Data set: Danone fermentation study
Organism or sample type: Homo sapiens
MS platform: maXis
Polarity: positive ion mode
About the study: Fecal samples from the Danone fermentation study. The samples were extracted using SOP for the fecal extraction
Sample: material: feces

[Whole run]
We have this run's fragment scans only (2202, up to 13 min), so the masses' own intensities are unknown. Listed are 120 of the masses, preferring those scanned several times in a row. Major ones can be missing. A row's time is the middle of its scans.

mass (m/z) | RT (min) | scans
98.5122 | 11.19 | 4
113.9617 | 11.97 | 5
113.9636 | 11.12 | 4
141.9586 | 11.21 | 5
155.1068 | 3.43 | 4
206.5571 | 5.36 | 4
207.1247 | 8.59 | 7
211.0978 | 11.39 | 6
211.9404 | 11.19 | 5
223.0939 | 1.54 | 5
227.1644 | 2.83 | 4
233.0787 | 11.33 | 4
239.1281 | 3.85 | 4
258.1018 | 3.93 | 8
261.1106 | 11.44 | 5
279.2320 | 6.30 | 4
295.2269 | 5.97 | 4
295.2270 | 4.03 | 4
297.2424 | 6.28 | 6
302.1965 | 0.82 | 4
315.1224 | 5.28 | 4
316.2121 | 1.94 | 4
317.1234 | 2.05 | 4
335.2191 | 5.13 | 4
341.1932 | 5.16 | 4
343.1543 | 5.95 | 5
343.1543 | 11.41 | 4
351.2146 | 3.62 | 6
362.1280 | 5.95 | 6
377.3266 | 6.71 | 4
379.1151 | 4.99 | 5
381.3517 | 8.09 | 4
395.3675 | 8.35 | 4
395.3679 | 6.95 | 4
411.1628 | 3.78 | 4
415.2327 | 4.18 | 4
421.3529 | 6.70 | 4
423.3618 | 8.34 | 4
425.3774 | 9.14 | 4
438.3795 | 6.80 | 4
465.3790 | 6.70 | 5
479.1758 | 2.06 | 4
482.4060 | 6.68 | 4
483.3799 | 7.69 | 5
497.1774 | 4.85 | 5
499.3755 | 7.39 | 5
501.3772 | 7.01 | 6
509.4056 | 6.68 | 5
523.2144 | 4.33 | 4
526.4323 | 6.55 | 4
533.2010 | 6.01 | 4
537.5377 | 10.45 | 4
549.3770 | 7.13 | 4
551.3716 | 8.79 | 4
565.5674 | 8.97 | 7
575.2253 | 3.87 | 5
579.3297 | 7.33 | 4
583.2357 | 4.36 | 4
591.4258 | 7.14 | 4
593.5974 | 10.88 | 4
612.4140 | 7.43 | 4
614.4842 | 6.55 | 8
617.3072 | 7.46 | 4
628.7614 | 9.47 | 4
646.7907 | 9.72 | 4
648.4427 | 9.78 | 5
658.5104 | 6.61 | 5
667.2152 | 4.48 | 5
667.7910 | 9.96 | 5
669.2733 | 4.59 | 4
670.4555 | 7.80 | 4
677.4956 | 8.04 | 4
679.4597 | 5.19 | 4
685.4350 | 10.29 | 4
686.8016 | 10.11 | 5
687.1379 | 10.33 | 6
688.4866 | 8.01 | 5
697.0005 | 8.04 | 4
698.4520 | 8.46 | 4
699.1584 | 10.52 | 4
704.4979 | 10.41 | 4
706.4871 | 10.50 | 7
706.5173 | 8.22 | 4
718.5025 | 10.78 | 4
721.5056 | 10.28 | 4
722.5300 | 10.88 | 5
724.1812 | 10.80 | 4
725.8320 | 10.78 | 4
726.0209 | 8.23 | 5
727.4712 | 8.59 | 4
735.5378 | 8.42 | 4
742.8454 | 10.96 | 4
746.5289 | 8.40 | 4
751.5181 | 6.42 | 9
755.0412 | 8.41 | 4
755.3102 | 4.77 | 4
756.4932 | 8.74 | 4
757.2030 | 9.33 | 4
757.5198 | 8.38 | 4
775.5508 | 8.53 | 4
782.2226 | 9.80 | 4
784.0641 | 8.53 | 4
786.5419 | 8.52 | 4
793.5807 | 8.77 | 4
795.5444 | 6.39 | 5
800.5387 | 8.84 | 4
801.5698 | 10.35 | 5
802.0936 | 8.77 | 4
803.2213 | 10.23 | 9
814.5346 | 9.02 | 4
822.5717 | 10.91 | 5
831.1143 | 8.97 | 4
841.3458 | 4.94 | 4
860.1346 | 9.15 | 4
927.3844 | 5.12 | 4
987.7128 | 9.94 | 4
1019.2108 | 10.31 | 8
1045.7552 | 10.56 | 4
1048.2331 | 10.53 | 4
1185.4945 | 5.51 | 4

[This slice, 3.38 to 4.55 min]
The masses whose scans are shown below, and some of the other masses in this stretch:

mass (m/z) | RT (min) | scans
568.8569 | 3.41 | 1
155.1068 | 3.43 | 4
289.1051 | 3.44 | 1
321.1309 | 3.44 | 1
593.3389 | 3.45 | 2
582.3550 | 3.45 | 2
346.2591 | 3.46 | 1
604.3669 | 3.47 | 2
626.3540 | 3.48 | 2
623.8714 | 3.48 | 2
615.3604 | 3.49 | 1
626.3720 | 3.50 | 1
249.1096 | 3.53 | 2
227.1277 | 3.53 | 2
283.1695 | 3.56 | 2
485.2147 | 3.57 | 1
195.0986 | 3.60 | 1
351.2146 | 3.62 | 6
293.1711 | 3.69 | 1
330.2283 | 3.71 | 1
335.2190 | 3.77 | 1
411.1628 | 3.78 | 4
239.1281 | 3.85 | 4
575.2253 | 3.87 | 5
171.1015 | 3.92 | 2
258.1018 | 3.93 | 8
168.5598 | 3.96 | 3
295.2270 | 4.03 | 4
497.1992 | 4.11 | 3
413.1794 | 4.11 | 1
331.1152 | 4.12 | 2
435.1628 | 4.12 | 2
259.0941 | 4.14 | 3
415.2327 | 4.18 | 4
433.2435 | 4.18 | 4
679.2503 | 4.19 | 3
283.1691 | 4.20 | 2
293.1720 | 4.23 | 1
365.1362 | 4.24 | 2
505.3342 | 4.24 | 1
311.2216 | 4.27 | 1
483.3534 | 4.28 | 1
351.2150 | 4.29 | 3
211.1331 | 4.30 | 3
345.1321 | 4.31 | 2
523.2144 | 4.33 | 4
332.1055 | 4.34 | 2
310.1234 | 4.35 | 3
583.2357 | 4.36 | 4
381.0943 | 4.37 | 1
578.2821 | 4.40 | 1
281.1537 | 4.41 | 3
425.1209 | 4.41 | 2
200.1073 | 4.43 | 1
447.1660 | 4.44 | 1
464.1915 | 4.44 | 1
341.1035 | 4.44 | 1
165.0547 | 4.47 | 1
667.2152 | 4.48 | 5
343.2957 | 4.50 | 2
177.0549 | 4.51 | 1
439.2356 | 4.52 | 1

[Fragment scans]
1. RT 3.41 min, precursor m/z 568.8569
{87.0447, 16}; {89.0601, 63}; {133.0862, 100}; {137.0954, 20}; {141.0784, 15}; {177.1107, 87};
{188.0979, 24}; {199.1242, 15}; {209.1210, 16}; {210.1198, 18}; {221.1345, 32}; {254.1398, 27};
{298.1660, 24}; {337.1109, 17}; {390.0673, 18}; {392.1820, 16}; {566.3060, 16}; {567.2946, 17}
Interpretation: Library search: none. No formula scored well. By mass alone: 133.0862 C6H13O3+, 89.0601 C4H9O2+, 87.0447 C4H7O2+.

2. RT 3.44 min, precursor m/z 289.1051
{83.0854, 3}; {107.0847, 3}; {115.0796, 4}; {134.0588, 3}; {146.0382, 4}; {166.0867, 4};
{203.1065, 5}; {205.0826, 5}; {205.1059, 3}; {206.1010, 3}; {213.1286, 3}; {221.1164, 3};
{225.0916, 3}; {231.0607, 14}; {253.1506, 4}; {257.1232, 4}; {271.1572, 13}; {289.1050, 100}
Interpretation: Tentative composition C14H18NaO5+. This scan alone may not settle the call.

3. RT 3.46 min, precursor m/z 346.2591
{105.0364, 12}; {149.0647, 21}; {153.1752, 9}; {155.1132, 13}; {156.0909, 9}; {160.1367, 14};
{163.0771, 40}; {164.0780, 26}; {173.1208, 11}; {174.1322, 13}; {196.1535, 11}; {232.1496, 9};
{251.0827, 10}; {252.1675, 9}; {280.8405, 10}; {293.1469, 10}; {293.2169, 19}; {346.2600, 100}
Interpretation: Tentative composition C18H36NO5+. This scan alone may not settle the call. Some main peaks are unassigned, so the spectrum may be mixed.

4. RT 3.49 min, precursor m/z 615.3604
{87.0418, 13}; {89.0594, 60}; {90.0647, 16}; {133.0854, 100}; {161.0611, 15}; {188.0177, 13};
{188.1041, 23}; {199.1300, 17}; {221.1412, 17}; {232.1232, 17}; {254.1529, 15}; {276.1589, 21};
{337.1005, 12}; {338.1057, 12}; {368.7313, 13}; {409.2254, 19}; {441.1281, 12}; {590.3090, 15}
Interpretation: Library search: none. No formula scored well. By mass alone: 89.0594 C4H9O2+.

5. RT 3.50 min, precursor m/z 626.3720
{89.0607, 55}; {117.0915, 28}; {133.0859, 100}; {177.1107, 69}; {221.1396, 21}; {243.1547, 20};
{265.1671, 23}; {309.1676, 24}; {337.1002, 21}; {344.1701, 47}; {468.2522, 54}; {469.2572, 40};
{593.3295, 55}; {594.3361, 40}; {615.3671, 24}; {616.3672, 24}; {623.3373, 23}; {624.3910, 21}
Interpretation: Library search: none. No formula scored well. By mass alone: 133.0859 C6H13O3+, 117.0915 C6H13O2+.

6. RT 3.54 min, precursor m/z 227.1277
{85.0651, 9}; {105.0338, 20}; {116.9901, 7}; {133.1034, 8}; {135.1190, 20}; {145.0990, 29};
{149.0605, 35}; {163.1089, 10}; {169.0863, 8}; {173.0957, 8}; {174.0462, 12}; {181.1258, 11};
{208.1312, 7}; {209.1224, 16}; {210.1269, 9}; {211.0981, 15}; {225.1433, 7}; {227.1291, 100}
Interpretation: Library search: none. No formula scored well. Precursor loses 3 H2O to 173.0957. By mass alone: 169.0863 C9H13O3+, 85.0651 C5H9O+.

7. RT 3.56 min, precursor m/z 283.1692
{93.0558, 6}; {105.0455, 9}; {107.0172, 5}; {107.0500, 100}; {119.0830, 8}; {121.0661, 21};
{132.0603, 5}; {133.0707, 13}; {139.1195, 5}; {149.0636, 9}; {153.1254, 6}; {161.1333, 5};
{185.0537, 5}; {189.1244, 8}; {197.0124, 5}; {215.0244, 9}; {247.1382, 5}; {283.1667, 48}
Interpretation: Ion formula C19H23O2+; adduct and structure open.

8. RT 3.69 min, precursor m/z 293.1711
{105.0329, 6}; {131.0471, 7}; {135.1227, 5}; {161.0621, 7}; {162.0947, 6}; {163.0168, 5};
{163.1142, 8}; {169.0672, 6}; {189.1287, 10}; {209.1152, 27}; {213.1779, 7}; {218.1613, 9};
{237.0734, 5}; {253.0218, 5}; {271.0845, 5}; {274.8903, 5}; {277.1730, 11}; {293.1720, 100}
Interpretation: Tentative composition C15H26NaO4+. This scan alone may not settle the call.

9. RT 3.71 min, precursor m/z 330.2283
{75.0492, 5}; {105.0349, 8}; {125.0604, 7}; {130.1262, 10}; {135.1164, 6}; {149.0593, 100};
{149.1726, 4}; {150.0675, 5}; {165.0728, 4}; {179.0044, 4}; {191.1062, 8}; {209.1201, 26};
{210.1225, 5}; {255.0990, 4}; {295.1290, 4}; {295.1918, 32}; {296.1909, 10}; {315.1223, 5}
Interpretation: Tentative composition C17H32NO5+. This scan alone may not settle the call. (p = 0.81)

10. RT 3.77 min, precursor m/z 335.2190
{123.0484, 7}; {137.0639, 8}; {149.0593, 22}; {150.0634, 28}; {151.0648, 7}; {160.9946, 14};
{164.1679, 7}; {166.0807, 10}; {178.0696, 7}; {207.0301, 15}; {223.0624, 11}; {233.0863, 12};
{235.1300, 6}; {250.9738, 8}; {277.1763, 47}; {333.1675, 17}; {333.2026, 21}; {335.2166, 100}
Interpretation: Fragments: 277.1763 C15H26NaO3+, 235.1300 C12H20NaO3+, 149.0593 C9H9O2+. Tentative composition C18H32NaO4+.

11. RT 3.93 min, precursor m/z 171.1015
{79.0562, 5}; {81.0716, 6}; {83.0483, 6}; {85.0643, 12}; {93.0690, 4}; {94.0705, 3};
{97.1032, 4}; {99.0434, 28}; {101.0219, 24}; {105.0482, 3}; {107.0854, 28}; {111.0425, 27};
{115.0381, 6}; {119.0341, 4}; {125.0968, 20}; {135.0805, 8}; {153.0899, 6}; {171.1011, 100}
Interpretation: Likely formula C9H14O3 ([M+H]+, ion C9H15O3+). This scan alone may not settle the call. (p = 0.82).
Structure candidates for C9H14O3 [M+H]+, most likely first: 0.10 4-methoxy-2-propyl-2,3-dihydropyran-6-one, CCCC1CC(OC)=CC(=O)O1 | 0.90 something else

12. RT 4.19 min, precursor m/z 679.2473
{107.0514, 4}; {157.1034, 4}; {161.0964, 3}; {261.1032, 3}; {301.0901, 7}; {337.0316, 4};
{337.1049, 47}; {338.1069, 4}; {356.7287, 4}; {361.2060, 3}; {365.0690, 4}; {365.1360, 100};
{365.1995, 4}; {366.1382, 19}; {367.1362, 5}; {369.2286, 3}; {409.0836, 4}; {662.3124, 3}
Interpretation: Tentative composition C35H35N8O5S+. This scan alone may not settle the call. (p = 0.70).
Structure candidates for C35H34N8O5S [M+H]+, most likely first: 0.13 [C-]#[N+]C(=Cc1cc2c(s1)-c1ccc(N(C)CCOC(=O)NCc3ccc(COc4nc(N)nc5nc[nH]c45)cc3)cc1C2(C)C)C(=O)OC | 0.06 COC(=O)C(C#N)=Cc1cc2c(s1)-c1ccc(N(C)CCOC(=O)NCc3ccc(COc4nc(N)nc5nc[nH]c45)cc3)cc1C2(C)C | 0.81 something else

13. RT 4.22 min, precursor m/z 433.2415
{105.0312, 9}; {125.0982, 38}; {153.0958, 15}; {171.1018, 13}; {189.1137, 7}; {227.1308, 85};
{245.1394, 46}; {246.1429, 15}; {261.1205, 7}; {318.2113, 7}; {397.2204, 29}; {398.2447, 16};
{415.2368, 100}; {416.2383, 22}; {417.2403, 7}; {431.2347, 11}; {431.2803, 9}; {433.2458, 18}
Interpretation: Ion formula C21H37O9+; adduct and structure open. This scan alone may not settle the call.

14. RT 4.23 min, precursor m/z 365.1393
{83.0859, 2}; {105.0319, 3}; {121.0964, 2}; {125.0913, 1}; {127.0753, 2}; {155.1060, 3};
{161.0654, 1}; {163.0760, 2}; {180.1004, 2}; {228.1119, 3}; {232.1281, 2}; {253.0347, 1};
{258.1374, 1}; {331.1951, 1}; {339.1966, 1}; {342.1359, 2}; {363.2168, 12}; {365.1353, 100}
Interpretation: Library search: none. No formula scored well. By mass alone: 127.0753 C7H11O2+, 121.0964 C4H13N2O2+, 83.0859 C6H11+.

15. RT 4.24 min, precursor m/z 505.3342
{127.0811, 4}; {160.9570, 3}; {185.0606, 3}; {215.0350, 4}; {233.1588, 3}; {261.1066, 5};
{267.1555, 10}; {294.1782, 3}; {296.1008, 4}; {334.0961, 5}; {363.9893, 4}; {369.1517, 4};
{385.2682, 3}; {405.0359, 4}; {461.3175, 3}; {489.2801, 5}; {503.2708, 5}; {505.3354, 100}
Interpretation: Tentative composition C24H50NaO9+. This ion alone may not settle the call.

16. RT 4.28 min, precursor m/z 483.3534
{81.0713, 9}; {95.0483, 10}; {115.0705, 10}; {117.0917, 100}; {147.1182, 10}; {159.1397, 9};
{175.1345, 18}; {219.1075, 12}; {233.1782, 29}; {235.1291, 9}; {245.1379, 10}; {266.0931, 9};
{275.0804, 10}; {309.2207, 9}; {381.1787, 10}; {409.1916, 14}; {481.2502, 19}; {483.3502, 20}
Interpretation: [M+H]+ of C24H50O9, probably PPG (8), CC(O)COC(C)COC(C)COC(C)COC(C)COC(C)COC(C)COC(C)CO. (p = 0.76).
Structure candidates for C24H50O9 [M+H]+, most likely first: 0.76 PPG (8), CC(O)COC(C)COC(C)COC(C)COC(C)COC(C)COC(C)COC(C)CO | 0.24 something else

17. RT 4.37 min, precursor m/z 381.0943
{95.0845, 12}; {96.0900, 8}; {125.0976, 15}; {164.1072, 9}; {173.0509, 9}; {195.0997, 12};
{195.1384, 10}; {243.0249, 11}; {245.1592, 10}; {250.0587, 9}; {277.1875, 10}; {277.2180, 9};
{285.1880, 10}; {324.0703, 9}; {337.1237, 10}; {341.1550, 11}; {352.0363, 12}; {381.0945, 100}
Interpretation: Tentative composition C19H18NaO7+. This scan alone may not settle the call.

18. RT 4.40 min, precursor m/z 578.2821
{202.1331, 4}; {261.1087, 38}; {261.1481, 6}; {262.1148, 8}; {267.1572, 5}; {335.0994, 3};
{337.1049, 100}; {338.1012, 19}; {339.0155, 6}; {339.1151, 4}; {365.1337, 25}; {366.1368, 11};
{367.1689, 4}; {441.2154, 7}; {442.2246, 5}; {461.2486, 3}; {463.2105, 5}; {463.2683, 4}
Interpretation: Tentative composition C26H44NO13+. This ion alone may not settle the call. Some main peaks are unassigned, so the spectrum may be mixed.

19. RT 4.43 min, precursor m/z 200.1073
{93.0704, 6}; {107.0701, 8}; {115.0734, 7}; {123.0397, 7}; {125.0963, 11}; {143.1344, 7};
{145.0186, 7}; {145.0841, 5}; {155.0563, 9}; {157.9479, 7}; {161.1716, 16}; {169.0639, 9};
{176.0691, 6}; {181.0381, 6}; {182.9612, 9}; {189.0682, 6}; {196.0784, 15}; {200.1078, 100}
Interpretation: Tentative composition C13H14NO+. This scan alone may not settle the call.

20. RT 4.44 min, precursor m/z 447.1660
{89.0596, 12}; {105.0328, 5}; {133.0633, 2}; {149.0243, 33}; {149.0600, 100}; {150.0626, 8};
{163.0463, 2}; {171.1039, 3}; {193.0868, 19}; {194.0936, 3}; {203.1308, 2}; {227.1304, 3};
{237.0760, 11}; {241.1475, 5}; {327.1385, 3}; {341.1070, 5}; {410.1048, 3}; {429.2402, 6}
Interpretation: Tentative composition C23H27O9+. This scan alone may not settle the call. (p = 0.77).
Structure candidates for C23H26O9 [M+H]+, most likely first: 0.09 O=C(OCCOCCOCCOCCOC(=O)c1ccccc1C(=O)O)c1ccccc1 (in silico) | 0.05 O=C(OCCOCCOC(=O)c1ccccc1C(=O)OCCOCCO)c1ccccc1 (in silico) | 0.86 something else

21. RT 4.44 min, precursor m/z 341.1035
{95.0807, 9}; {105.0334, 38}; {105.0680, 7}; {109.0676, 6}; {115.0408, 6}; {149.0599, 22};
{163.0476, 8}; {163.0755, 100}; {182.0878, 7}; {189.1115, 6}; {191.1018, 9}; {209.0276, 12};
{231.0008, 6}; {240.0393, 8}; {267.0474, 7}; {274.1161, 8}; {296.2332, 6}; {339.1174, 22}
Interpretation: Tentative composition C19H17O6+. This scan alone may not settle the call. (p = 0.82)

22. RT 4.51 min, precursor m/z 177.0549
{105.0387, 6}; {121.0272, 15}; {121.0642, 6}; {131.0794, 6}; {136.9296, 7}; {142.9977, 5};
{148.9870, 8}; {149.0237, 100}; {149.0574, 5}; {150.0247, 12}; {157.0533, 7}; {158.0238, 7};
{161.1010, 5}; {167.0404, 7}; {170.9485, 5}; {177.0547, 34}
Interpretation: [M+H-H2O]+ of C10H10O4; best candidate, uncertain: Monoethyl phthalate, CCOC(=O)c1ccccc1C(=O)O. This scan alone may not settle the call. (p = 0.56).
Structure candidates for C10H10O4 [M+H-H2O]+, most likely first: 0.56 Monoethyl phthalate, CCOC(=O)c1ccccc1C(=O)O | 0.44 something else

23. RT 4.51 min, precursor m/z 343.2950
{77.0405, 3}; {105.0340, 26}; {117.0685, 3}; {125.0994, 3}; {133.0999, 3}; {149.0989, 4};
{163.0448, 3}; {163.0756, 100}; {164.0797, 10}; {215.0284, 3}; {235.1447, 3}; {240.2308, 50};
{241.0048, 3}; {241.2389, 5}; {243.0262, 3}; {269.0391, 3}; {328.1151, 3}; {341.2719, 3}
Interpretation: Tentative composition C19H39N2O3+. This scan alone may not settle the call. (p = 0.87)

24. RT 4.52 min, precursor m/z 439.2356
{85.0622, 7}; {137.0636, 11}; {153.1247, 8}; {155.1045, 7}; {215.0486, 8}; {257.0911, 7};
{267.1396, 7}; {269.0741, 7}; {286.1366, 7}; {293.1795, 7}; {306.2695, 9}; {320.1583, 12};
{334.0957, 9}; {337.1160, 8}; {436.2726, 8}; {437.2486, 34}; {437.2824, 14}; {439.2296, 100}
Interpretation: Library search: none. No formula scored well.

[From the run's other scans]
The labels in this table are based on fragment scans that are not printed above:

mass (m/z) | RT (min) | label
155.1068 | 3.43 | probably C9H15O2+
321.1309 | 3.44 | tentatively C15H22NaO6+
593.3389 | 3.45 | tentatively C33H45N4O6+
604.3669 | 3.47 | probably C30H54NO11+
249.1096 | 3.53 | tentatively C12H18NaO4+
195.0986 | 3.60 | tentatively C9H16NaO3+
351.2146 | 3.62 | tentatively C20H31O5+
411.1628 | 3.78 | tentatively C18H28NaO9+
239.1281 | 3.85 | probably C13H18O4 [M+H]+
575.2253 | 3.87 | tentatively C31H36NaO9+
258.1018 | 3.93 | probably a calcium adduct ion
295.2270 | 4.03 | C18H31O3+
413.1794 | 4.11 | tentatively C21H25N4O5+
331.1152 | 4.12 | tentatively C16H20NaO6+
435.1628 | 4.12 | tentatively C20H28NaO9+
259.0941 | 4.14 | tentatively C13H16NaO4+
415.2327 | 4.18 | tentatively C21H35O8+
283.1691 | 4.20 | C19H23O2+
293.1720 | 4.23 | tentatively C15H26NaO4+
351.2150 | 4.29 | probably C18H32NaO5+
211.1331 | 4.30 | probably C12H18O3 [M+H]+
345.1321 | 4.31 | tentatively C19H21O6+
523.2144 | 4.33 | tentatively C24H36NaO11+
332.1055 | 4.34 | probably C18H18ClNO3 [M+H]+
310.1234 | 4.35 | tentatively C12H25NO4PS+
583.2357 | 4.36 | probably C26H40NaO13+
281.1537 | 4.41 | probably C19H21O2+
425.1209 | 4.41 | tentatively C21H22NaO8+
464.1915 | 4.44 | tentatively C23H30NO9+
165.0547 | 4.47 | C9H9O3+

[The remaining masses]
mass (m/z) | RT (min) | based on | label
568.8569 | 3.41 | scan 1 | unknown
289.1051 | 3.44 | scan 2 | tentatively C14H18NaO5+
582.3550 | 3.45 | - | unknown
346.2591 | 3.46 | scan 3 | tentatively C18H36NO5+ (the spectrum may be mixed)
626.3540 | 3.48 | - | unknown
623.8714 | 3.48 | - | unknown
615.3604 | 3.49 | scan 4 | unknown
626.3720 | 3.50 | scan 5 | unknown
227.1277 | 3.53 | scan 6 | unknown
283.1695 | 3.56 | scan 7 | probably C19H23O2+
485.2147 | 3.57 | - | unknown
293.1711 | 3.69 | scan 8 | tentatively C15H26NaO4+
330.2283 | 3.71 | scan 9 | tentatively C17H32NO5+
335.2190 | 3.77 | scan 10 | tentatively C18H32NaO4+
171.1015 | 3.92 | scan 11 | probably C9H14O3 [M+H]+
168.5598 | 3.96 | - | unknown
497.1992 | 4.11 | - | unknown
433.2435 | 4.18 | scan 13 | probably C21H37O9+
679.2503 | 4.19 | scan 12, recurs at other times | tentatively C35H35N8O5S+ (perhaps background, or a peak's tail)
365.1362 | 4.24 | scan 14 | unknown
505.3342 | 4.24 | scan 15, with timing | probably [M+Na]+ of the molecule that gives 483.3534 (likely PPG (8)), usually a lab contaminant
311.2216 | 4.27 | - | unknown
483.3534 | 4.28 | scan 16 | likely PPG (8), C24H50O9 [M+H]+, usually a lab contaminant
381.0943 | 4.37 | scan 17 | tentatively C19H18NaO7+
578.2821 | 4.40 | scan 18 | tentatively C26H44NO13+ (the spectrum may be mixed)
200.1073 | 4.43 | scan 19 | tentatively C13H14NO+
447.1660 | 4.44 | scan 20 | tentatively C23H27O9+
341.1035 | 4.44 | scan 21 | tentatively C19H17O6+
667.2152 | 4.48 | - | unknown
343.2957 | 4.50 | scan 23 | tentatively C19H39N2O3+
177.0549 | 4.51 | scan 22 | tentatively Monoethyl phthalate, C10H10O4 [M+H-H2O]+, usually a lab contaminant
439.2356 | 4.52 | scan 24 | unknown

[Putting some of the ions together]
- At 4.28 min, 2 masses probably come from one molecule, likely PPG (8) (C24H50O9), usually a lab contaminant: 483.3534 [M+H]+ and 505.3342 [M+Na]+.